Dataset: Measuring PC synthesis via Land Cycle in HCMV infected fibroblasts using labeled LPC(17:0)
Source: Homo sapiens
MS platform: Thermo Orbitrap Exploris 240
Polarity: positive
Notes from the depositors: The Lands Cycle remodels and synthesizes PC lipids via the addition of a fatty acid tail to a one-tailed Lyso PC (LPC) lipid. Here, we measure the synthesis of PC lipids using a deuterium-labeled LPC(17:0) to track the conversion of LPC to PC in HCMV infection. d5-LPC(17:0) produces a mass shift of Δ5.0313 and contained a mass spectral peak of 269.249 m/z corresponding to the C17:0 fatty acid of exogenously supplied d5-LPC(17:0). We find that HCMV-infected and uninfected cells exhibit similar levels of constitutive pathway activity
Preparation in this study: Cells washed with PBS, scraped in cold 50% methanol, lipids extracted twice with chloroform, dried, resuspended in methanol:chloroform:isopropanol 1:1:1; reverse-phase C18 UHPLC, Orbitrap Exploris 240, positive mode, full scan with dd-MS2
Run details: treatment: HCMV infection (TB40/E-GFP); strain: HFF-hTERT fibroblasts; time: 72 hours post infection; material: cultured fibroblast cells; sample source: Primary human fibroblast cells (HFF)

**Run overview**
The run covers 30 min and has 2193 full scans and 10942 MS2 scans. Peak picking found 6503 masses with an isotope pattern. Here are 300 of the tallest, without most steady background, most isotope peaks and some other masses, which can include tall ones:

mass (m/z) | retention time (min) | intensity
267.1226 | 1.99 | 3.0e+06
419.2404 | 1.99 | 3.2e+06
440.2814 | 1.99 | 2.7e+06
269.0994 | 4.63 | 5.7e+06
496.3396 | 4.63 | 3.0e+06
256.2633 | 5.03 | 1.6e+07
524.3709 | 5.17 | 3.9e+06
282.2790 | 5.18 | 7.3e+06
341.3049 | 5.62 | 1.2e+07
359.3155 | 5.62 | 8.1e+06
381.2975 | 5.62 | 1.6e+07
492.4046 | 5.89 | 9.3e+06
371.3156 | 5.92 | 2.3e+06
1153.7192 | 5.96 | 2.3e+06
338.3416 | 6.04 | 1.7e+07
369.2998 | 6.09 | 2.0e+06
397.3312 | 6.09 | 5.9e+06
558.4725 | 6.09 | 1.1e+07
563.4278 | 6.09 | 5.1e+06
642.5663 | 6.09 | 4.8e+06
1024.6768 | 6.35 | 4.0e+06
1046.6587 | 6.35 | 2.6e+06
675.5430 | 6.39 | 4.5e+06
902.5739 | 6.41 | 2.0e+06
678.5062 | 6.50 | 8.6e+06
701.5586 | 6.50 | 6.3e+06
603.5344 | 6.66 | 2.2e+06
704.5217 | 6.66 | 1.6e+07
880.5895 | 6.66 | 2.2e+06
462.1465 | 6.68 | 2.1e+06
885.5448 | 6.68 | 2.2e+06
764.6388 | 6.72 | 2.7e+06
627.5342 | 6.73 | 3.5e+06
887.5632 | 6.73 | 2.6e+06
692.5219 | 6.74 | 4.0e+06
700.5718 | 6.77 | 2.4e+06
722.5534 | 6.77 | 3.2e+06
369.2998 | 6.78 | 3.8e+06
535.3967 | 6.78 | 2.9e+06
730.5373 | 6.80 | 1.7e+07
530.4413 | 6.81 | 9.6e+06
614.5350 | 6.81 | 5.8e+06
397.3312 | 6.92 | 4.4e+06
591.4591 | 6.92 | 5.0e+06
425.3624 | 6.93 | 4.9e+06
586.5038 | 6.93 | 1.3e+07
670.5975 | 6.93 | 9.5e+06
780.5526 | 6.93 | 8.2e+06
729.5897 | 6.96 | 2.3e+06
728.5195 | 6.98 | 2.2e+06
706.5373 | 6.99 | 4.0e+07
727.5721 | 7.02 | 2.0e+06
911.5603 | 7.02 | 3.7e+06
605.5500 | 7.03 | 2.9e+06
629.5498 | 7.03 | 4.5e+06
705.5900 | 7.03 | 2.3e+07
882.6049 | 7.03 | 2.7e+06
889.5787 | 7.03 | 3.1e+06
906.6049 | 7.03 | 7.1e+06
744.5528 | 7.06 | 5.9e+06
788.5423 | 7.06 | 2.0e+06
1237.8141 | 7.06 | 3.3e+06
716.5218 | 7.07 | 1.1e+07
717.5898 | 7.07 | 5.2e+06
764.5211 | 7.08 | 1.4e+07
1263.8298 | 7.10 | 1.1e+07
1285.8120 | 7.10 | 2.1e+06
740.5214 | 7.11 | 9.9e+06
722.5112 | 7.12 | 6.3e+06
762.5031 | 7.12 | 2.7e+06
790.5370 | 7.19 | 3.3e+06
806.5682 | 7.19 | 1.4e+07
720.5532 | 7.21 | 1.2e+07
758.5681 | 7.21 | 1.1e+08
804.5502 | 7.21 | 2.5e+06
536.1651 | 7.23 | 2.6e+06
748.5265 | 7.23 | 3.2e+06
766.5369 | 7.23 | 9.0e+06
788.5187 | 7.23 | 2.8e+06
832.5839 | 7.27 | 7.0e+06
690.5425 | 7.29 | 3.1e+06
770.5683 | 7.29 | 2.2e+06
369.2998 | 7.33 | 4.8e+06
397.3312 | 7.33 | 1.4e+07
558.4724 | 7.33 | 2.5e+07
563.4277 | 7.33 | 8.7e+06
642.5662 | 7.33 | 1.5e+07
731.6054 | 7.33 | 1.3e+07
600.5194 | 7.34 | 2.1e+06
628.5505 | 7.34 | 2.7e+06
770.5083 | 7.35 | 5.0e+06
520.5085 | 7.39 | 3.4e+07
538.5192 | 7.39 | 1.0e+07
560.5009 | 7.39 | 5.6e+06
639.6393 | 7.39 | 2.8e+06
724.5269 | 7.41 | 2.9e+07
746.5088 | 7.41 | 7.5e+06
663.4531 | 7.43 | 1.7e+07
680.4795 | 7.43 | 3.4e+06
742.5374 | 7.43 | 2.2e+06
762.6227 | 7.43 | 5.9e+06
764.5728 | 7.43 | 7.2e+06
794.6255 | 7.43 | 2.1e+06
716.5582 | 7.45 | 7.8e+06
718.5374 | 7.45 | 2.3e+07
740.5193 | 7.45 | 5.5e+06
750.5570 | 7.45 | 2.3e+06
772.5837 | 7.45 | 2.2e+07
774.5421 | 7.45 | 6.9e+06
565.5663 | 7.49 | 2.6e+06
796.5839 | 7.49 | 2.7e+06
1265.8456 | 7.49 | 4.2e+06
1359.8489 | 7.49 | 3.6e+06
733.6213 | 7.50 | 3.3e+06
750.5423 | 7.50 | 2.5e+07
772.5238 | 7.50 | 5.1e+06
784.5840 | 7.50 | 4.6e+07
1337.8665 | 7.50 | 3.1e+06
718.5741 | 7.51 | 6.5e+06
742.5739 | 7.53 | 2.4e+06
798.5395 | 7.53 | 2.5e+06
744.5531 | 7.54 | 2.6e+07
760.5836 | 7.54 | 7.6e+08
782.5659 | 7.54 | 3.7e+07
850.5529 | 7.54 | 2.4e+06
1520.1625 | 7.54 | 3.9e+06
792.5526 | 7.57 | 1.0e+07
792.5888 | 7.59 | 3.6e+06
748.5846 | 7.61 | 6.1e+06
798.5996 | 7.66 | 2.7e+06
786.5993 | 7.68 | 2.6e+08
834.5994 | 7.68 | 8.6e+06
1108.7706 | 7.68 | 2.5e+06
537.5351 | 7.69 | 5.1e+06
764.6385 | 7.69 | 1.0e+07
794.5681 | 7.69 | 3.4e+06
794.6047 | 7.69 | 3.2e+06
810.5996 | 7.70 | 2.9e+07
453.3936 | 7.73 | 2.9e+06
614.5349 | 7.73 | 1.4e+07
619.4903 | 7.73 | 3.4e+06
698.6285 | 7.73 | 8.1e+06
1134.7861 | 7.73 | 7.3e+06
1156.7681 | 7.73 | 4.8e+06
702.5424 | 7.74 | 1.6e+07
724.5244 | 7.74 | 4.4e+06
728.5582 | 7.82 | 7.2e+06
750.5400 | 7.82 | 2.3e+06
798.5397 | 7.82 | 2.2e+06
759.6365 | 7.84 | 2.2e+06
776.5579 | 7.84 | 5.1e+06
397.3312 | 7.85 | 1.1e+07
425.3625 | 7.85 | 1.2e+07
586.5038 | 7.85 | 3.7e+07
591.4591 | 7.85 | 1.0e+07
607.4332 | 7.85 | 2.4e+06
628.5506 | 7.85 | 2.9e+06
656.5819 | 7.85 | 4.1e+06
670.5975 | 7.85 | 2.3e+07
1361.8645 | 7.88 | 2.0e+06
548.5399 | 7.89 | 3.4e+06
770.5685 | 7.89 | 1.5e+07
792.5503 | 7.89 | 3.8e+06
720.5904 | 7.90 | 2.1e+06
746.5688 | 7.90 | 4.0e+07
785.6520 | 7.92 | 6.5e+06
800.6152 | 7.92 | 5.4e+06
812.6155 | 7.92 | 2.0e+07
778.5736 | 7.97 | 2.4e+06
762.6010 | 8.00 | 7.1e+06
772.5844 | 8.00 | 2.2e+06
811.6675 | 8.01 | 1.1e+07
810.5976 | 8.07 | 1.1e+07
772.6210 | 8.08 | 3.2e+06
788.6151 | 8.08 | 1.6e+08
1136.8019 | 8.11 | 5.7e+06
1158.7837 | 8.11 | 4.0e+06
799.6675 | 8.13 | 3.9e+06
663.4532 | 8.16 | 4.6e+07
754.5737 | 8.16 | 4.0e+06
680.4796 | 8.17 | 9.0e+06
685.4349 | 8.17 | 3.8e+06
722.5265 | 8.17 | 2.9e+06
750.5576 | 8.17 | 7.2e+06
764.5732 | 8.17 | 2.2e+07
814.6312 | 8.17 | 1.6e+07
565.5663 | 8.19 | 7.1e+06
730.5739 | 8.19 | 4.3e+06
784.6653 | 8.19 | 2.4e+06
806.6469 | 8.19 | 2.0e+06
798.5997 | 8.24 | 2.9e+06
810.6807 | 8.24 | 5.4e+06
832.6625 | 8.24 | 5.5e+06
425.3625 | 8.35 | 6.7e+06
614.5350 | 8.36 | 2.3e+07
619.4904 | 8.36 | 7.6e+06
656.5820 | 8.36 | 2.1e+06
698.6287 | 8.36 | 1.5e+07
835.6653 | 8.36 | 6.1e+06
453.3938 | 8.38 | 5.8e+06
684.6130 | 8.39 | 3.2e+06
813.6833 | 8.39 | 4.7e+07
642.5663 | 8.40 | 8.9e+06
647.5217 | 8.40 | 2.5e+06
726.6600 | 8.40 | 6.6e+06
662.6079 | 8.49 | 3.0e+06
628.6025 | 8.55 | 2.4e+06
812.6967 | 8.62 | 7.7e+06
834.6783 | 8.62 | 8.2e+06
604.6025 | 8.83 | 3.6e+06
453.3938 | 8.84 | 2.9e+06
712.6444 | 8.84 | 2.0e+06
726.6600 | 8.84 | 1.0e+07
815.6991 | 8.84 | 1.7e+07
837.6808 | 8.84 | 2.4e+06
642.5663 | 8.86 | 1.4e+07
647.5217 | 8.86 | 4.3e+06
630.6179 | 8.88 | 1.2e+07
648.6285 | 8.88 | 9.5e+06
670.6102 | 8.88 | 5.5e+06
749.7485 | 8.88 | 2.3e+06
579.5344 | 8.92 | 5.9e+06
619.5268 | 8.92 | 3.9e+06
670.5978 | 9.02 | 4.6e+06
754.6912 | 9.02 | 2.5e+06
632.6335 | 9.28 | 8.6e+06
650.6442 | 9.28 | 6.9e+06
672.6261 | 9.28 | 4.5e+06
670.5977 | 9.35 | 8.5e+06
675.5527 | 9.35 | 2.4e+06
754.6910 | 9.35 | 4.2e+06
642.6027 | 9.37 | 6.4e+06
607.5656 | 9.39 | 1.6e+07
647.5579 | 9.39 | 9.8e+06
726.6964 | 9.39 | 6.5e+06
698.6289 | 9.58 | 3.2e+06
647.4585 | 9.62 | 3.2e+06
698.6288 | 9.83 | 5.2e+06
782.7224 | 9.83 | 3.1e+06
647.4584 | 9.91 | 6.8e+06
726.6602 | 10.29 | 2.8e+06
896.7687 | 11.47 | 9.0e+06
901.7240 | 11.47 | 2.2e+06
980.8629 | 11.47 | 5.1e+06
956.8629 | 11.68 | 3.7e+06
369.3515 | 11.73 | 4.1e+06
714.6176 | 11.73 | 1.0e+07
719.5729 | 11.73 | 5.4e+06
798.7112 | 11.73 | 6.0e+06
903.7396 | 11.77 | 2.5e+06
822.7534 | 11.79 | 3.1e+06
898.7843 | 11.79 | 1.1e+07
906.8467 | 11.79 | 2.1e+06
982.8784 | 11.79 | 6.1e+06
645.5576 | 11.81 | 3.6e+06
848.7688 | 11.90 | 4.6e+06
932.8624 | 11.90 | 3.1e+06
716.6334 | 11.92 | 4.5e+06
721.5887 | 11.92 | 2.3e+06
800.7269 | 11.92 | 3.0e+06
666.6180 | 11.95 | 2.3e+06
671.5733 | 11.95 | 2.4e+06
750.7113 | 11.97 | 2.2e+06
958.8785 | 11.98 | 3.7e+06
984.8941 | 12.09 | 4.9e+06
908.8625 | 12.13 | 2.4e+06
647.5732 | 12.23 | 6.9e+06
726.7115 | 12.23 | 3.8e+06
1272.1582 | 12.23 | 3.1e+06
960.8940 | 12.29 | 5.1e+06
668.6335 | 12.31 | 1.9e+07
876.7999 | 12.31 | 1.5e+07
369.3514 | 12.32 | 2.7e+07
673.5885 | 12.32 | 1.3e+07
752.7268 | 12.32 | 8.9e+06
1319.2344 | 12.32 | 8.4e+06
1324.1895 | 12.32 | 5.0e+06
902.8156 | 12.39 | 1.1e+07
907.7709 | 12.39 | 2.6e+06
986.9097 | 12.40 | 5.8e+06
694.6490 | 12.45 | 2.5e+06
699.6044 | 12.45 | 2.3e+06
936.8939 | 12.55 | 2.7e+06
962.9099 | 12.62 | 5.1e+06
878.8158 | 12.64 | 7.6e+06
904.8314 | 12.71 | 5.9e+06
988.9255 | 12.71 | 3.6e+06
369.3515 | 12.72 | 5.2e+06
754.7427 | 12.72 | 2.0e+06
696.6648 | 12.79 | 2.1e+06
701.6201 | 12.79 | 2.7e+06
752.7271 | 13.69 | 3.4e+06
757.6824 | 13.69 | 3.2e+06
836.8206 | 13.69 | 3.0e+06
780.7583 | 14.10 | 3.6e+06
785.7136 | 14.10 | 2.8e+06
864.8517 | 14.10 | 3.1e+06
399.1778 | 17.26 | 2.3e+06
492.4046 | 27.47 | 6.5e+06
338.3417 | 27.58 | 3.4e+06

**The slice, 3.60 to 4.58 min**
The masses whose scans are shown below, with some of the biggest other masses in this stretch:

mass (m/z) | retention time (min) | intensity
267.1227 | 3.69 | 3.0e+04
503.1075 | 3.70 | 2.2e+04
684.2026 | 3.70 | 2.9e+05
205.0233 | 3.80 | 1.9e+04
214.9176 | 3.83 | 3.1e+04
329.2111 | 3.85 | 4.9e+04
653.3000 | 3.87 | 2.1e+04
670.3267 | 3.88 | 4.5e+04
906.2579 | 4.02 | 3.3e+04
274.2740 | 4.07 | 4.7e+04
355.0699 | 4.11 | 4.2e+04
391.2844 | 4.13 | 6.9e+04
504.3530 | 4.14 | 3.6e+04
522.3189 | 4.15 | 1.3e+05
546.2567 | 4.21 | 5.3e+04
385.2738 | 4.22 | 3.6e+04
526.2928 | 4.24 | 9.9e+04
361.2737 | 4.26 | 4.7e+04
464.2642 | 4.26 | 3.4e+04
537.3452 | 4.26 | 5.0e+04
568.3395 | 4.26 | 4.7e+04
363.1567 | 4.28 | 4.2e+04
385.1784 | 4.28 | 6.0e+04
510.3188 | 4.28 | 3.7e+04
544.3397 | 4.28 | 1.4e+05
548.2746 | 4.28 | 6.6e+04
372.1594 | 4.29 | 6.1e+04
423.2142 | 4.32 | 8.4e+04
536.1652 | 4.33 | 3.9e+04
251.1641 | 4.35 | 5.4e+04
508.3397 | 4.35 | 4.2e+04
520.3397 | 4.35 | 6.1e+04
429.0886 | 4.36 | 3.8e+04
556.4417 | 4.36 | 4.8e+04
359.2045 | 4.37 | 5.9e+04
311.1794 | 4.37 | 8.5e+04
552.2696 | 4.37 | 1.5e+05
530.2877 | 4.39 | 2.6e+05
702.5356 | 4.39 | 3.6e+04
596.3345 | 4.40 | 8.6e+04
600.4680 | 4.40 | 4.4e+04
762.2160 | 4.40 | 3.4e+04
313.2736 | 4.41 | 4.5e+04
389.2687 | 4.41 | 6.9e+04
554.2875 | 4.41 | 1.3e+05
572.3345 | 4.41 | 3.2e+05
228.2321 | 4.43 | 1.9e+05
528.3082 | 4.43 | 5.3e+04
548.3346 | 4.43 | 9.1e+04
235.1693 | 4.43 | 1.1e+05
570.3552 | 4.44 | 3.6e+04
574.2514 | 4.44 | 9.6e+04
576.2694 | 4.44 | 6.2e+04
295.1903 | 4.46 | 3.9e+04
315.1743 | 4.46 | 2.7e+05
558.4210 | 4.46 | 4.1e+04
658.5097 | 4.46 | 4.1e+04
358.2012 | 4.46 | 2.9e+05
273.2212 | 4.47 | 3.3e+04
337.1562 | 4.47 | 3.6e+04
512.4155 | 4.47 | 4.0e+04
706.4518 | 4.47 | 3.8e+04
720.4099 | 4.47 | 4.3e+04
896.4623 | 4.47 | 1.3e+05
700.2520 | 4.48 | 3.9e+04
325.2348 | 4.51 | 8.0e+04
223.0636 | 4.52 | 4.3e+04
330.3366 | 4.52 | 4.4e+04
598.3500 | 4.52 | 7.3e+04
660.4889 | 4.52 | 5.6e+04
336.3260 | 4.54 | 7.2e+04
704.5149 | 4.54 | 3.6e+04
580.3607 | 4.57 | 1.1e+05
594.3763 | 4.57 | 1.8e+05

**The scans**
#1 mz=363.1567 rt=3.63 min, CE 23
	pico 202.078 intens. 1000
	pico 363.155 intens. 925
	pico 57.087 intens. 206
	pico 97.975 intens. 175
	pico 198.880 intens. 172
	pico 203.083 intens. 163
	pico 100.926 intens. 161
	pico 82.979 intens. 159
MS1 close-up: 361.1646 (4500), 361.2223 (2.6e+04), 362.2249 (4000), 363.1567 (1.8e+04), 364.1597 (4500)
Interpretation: Tentative composition C21H24NaO4+. Another ion of the same compound would help confirm this. Much of the strong signal is not assigned to this ion.

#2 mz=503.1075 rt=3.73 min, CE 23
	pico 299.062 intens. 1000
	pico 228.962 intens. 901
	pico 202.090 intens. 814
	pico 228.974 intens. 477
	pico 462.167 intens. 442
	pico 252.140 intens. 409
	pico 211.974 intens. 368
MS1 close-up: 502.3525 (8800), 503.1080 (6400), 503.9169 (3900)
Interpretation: Reads as siloxane background ion. This scan alone may not settle the call. (p = 0.93)

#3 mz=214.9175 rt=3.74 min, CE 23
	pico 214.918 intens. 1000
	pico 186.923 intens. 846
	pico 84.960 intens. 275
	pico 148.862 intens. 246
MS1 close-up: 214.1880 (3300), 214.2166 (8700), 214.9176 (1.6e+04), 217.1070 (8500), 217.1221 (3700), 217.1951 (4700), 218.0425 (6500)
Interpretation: Tentative composition C5HClNaO4S+. This scan alone may not settle the call. (p = 0.83).
Peak assignments:
  214.918 precursor
  186.923 C4HClNaO3S+ (loss of CO)

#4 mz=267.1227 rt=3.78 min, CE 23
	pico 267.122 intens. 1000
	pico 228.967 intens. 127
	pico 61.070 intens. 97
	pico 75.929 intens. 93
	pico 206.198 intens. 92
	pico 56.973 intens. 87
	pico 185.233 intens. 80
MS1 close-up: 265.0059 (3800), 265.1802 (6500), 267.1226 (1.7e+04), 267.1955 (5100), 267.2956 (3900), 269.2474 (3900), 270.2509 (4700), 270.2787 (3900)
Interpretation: Ion formula C14H19O5+; adduct and structure open. This scan alone may not settle the call.

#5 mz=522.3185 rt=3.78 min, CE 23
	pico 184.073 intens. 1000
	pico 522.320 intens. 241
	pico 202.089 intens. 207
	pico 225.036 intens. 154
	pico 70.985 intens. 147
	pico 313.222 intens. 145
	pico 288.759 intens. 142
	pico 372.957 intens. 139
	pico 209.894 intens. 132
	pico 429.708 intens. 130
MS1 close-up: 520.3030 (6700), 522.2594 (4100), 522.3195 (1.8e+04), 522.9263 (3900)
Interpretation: Tentative composition C25H49NO8P+.

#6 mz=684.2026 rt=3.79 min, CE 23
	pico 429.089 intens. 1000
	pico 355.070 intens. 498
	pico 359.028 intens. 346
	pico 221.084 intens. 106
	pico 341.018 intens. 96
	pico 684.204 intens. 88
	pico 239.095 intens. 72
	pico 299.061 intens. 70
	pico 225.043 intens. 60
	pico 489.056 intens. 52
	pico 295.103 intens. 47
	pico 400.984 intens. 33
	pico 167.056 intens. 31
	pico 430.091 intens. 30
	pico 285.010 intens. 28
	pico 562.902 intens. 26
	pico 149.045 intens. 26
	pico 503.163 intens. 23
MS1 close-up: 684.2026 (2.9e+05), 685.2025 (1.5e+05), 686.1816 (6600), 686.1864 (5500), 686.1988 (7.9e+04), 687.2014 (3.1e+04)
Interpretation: Reads as siloxane background ion. (p = 0.95)

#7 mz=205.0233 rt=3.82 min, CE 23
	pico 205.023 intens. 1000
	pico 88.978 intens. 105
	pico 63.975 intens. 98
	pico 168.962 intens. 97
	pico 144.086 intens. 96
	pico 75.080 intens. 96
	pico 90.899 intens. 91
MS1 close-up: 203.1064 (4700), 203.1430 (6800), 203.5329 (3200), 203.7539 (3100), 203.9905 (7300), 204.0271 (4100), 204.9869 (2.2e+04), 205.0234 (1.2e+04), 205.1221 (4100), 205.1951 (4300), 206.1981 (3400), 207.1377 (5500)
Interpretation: Reads as inorganic or metal-containing ion. (p = 0.65) The spectrum may be mixed.

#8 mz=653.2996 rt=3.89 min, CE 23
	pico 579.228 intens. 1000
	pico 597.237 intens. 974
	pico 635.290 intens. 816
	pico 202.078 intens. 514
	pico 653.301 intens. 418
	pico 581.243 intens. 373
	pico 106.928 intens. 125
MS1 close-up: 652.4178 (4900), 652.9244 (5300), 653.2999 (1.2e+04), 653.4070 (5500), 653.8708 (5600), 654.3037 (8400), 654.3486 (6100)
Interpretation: Mass differences fit H2O to 635.290, C4H8 to 597.237. Ranked ion formulas (unconfirmed): C42H41N2O5+, score 0.44; C34H45N4O7S+, score 0.16. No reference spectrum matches. The spectrum may be mixed.

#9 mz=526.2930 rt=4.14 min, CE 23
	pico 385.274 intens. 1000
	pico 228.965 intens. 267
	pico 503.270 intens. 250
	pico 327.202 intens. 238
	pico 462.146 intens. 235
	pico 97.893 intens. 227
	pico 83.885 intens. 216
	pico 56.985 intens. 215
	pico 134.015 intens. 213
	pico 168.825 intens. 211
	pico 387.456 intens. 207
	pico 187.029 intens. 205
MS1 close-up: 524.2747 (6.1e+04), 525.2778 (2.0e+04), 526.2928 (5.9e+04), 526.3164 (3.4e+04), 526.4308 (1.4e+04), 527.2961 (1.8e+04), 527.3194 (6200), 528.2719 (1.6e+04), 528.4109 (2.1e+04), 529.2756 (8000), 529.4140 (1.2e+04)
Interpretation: [M+H]+ of LPE 22:6, C27H44NO7P (rule-based lipid annotation).
Peak assignments:
  385.274 C25H37O3+

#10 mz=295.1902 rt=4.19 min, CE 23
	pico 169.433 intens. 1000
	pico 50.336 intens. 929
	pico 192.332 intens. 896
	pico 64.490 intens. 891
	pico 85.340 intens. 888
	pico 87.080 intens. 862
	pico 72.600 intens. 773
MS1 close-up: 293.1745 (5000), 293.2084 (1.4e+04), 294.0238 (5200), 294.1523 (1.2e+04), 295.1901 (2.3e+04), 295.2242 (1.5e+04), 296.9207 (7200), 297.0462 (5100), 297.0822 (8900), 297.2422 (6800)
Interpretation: Tentative composition C17H27O4+. Another ion of the same compound would help confirm this. Much of the strong signal is not assigned to this ion.

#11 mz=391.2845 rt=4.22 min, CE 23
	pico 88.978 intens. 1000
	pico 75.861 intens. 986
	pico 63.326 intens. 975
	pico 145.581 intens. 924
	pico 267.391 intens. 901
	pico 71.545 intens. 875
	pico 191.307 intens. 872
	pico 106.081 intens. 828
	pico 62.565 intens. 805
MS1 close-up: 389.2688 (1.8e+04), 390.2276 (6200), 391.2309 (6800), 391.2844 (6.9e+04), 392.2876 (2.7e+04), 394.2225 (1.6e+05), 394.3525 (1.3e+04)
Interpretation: Tentative composition C24H39O4+. This scan alone may not settle the call. Much of the strong signal is not assigned to this ion.

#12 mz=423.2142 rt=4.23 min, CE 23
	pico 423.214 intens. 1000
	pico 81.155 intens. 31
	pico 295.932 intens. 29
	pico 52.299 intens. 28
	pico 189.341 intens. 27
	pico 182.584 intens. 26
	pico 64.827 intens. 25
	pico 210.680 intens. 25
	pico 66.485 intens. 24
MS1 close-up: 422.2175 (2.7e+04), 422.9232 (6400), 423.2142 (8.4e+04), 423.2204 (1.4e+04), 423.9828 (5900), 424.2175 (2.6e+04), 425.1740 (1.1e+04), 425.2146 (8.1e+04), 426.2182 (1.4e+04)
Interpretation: Tentative composition C24H32NaO5+. Another ion of the same compound would help confirm this.

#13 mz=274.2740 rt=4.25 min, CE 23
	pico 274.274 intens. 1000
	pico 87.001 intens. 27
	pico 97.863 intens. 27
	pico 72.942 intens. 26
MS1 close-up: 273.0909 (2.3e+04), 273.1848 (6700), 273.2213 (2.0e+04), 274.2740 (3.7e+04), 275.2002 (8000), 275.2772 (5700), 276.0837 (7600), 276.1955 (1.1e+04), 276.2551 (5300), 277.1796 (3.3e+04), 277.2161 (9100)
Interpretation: Tentative composition C16H36NO2+.

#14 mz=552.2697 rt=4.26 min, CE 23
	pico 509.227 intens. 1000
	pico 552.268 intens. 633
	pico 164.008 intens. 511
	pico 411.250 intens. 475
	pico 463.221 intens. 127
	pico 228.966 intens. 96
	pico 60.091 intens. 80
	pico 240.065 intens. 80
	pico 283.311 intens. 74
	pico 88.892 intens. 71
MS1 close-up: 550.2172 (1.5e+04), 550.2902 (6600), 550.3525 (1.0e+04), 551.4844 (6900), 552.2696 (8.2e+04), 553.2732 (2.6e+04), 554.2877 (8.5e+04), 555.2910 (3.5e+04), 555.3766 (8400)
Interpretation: Tentative composition C26H44NNaO8P+.
Peak assignments:
  552.268 precursor
  509.227 C24H39NaO8P+ (loss of C2H5N)
  463.221 C23H37NaO6P+ (loss of C3H7NO2)
  411.250 C24H36NaO4+
  240.065 C14H10NO3+
  164.008 C2H8NNaO4P+

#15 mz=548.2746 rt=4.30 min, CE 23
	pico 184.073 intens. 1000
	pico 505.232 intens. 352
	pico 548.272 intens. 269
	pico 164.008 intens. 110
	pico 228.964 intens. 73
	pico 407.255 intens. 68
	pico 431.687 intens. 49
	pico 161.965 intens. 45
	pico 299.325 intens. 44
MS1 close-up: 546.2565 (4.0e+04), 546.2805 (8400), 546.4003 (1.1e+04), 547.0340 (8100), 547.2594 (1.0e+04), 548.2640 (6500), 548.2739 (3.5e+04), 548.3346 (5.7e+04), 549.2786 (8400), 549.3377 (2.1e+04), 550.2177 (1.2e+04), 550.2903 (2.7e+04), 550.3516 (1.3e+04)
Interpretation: Appears at about the same time as scan 9, and together they fit one molecule, C27H44NO7P, as [M+H]+ there and [M+Na]+ here. The ion is then C27H44NNaO7P+.
Peak assignments:
  548.272 precursor
  505.232 C25H39NaO7P+ (loss of C2H5N)
  407.255 C25H36NaO3+
  164.008 C2H8NNaO4P+

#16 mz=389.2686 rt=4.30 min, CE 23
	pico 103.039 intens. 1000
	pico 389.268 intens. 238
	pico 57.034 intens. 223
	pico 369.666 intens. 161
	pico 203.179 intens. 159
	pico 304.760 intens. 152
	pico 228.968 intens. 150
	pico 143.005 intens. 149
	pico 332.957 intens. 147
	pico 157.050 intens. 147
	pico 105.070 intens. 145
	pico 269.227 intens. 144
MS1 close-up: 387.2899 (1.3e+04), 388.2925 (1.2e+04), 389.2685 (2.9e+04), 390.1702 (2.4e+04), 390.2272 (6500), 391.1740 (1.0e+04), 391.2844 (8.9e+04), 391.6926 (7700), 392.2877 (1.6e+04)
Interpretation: Tentative composition C24H37O4+. This scan alone may not settle the call. (p = 0.70).
Peak assignments:
  389.268 precursor
  203.179 C15H23+
  157.050 C7H9O4+
  105.070 C8H9+
  103.039 C4H7O3+
  57.034 C3H5O+

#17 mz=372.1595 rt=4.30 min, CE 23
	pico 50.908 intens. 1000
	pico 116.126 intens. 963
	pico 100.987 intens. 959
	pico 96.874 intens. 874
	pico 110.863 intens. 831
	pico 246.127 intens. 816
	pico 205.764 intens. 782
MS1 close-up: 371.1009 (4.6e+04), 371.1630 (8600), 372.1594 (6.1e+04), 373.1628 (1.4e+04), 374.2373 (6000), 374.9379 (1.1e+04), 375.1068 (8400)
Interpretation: Tentative composition C24H22NO3+. This scan alone may not settle the call. Much of the strong signal is not assigned to this ion.

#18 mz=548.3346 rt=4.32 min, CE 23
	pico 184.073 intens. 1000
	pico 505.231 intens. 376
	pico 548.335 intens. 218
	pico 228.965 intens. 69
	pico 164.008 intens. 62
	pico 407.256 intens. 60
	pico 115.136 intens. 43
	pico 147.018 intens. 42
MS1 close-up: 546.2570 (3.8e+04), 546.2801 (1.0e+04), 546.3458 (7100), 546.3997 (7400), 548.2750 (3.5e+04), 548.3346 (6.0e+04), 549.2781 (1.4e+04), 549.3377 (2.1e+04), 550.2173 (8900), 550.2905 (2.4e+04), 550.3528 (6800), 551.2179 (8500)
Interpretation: Tentative composition C27H51NO8P+. This scan alone may not settle the call. (p = 0.81).
Peak assignments:
  548.335 precursor
  407.256 C20H40O6P+
  184.073 C5H15NO4P+

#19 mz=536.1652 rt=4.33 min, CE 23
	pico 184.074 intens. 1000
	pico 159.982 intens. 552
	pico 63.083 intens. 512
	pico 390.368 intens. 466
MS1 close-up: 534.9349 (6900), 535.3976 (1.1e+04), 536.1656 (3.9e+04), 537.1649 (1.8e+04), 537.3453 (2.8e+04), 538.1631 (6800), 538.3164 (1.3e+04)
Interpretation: Reads as siloxane background ion. This scan alone may not settle the call. (p = 0.93)

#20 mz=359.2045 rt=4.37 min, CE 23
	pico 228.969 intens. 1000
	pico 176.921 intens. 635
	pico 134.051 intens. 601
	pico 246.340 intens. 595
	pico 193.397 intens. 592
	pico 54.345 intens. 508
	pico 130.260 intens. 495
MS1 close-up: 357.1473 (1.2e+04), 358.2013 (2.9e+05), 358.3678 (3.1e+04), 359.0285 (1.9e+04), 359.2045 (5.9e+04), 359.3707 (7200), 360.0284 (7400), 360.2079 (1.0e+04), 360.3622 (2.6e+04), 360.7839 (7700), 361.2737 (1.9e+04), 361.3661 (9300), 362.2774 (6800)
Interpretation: Tentative composition C21H28NO4+. The selected precursor is its M+1 isotope peak.

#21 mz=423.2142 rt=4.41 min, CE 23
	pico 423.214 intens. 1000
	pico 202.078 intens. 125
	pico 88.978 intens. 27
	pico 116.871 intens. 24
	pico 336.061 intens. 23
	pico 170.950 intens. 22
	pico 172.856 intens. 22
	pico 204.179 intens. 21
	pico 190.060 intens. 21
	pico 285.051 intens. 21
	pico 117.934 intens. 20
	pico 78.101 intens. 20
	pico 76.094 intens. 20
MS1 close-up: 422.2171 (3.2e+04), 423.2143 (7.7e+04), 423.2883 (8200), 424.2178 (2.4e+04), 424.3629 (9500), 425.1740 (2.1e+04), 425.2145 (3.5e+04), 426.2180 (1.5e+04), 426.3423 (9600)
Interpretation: Tentative composition C24H32NaO5+. Another ion of the same compound would help confirm this.

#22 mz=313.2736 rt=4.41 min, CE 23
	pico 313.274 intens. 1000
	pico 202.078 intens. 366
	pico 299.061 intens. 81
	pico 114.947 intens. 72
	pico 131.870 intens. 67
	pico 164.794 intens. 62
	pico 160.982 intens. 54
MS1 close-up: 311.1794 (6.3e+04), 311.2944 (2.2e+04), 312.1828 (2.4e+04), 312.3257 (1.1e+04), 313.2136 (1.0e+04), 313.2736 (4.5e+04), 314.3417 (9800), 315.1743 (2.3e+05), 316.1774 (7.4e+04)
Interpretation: Ion formula C19H37O3+; adduct and structure open. May be an in-source fragment.

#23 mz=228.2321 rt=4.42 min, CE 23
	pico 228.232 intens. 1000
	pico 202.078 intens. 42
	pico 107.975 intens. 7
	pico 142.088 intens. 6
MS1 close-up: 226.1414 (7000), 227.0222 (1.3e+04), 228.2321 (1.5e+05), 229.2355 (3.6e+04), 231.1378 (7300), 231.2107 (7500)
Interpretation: Ion formula C14H30NO+; adduct and structure open. This scan alone may not settle the call.

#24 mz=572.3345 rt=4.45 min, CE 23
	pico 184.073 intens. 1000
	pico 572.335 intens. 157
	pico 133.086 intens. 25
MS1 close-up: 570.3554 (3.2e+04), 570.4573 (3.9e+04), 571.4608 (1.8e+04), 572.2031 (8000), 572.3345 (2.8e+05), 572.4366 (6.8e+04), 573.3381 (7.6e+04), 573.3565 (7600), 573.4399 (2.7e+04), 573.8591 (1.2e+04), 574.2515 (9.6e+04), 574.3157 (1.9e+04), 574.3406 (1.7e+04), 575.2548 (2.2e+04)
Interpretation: Tentative composition C29H51NO8P+. This scan alone may not settle the call. (p = 0.71).
Peak assignments:
  572.335 precursor
  184.073 C5H15NO4P+

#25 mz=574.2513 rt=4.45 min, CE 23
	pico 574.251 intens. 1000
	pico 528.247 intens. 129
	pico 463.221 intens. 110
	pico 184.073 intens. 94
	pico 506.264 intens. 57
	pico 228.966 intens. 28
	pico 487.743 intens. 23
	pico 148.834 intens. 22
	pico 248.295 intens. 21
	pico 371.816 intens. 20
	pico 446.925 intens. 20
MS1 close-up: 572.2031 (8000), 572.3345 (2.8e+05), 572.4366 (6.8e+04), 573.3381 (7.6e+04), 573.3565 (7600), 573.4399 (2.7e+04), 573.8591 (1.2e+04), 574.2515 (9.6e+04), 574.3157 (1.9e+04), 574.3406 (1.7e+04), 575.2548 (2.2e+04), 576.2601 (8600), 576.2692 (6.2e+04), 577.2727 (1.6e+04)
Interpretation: Elutes with scan 14, and together they fit one molecule, C26H44NO8P, as [M+Na]+ there and [M+2Na-H]+ here. Without that clue: Mass differences fit CH2O2 to 528.247. Ranked ion formulas (unconfirmed): C21H47NNaO11P2+, score 0.57. The first would be C21H47NO11P2 as [M+Na]+. If C21H47NNaO11P2+: assigned ions: 528.247 C20H45NNaO9P2+, 506.264 C20H46NO9P2+, 463.221 C18H41O9P2+. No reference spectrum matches.

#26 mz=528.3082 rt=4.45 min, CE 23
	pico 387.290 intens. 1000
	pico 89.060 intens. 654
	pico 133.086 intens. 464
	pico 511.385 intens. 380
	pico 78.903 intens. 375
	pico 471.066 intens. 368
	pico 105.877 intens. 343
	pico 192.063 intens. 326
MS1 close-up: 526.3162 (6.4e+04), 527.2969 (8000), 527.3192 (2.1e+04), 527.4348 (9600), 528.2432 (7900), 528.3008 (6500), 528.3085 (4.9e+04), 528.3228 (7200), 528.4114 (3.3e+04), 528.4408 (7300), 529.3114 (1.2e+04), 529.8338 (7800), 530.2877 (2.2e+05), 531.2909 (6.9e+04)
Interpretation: Tentative composition C27H47NO7P+. (p = 0.74) The spectrum may be mixed.
Peak assignments:
  387.290 C25H39O3+

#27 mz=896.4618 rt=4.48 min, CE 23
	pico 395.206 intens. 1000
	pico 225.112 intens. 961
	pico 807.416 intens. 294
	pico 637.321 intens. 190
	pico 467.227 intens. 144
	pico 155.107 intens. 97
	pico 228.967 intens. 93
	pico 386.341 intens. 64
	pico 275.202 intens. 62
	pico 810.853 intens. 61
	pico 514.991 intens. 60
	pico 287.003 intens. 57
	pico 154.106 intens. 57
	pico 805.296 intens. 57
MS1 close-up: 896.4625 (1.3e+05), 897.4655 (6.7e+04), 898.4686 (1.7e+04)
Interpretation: C45H70NO17+; most likely C45H66O17 as [M+NH4]+. No structure assigned. (p = 0.84). Likely class: Carboxylic acids and derivatives.
Peak assignments:
  807.416 C42H63O15+ (loss of C3H7NO2)
  637.321 C33H49O12+
  467.227 C24H35O9+
  395.206 C21H31O7+
  386.341 C26H44NO+
  287.003 C10H7O10+
  225.112 C12H17O4+
  155.107 C9H15O2+

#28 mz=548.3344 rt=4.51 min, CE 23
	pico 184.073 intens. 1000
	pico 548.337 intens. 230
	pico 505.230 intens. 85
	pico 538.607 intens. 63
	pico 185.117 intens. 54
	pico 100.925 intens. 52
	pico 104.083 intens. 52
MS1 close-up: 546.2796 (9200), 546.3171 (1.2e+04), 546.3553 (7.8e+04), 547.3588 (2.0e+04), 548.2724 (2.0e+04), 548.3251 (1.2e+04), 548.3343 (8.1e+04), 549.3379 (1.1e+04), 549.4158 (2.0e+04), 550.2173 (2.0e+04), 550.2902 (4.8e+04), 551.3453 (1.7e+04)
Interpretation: Tentative composition C27H51NO8P+. (p = 0.52).
Peak assignments:
  548.337 precursor
  185.117 C10H17O3+
  184.073 C5H15NO4P+

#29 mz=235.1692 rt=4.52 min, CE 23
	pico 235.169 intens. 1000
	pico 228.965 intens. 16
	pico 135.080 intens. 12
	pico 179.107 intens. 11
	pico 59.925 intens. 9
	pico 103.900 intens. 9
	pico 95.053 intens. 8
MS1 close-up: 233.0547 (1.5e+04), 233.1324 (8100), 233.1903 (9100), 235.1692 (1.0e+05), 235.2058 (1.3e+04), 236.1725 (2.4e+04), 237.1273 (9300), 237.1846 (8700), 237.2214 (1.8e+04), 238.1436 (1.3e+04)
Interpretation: Ion formula C15H23O2+; adduct and structure open. This scan alone may not settle the call.

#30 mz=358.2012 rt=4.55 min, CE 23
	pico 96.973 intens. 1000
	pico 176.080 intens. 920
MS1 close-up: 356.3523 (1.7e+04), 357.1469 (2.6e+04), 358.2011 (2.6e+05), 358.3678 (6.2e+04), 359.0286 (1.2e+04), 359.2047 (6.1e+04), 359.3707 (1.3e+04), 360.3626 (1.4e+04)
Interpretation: Tentative composition C21H28NO4+. This scan alone may not settle the call.

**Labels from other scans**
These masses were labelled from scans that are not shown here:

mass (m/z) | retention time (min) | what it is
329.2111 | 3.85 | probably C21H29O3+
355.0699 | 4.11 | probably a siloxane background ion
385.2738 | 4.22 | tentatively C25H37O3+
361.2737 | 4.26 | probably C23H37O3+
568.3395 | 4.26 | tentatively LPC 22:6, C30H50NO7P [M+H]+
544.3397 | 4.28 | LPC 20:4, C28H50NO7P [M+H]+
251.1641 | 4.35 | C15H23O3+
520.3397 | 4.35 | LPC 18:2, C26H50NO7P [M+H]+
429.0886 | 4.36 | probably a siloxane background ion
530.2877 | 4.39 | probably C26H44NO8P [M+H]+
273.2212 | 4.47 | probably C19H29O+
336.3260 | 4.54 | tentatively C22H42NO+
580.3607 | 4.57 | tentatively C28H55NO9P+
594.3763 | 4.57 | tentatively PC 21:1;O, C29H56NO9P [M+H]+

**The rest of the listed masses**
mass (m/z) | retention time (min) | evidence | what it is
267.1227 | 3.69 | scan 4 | probably C14H19O5+
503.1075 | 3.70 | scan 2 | probably a siloxane background ion
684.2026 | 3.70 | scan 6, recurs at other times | probably a siloxane background ion (perhaps background, or a peak's tail)
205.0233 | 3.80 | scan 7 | probably an inorganic or metal-containing ion
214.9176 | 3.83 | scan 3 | tentatively C5HClNaO4S+
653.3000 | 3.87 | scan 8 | unassigned
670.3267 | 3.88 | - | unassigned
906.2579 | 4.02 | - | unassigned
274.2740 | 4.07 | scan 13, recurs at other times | tentatively C16H36NO2+ (perhaps background, or a peak's tail)
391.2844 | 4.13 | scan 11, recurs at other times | tentatively C24H39O4+ (the spectrum may be mixed) (perhaps background, or a peak's tail)
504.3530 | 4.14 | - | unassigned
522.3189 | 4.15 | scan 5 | tentatively C25H49NO8P+
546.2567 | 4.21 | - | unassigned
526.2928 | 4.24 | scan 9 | LPE 22:6, C27H44NO7P [M+H]+
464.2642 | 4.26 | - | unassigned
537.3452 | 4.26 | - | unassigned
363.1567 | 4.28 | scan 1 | tentatively C21H24NaO4+ (the spectrum may be mixed)
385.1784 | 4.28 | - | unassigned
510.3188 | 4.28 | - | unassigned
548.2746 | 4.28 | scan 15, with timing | probably [M+Na]+ of the molecule that gives 526.2928 (LPE 22:6)
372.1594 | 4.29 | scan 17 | tentatively C24H22NO3+ (the spectrum may be mixed)
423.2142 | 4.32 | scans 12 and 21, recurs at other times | tentatively C24H32NaO5+ (perhaps background, or a peak's tail)
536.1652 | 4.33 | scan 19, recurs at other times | probably a siloxane background ion (perhaps background, or a peak's tail)
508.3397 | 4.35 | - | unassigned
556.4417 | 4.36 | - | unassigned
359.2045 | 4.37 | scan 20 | perhaps an isotope peak of C21H28NO4+
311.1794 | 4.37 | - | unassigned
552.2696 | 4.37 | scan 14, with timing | probably [M+Na]+ of the molecule that gives 530.2877 (C26H44NO8P)
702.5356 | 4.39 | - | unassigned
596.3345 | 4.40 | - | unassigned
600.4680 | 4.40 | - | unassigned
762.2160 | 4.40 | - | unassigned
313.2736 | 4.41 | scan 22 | probably C19H37O3+
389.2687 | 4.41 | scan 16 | tentatively C24H37O4+
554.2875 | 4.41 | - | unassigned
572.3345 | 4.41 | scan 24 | tentatively C29H51NO8P+
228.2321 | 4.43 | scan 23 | probably C14H30NO+
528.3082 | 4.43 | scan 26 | tentatively C27H47NO7P+ (the spectrum may be mixed)
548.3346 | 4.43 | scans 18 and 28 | tentatively C27H51NO8P+
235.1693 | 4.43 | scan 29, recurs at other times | probably C15H23O2+ (perhaps background, or a peak's tail)
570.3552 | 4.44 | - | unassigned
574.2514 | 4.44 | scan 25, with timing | probably [M+2Na-H]+ of the molecule that gives 530.2877 (C26H44NO8P)
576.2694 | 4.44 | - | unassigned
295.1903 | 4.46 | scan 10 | tentatively C17H27O4+ (the spectrum may be mixed)
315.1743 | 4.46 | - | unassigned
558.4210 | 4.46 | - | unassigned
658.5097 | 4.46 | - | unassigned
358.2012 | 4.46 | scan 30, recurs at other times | tentatively C21H28NO4+ (perhaps background, or a peak's tail)
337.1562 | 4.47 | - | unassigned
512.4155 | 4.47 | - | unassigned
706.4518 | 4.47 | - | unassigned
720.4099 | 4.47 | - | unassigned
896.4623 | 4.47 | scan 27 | probably C45H66O17 [M+NH4]+
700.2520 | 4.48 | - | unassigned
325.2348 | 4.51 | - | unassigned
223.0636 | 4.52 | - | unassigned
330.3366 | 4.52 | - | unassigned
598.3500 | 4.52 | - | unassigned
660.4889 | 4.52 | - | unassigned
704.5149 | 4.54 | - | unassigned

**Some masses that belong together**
- At 4.24 min, 2 masses probably come from one molecule, LPE 22:6 (C27H44NO7P): 526.2928 [M+H]+ and 548.2746 [M+Na]+.
- At 4.39 min, 3 masses probably come from one molecule, C26H44NO8P: 530.2877 [M+H]+, 552.2696 [M+Na]+ and 574.2514 [M+2Na-H]+.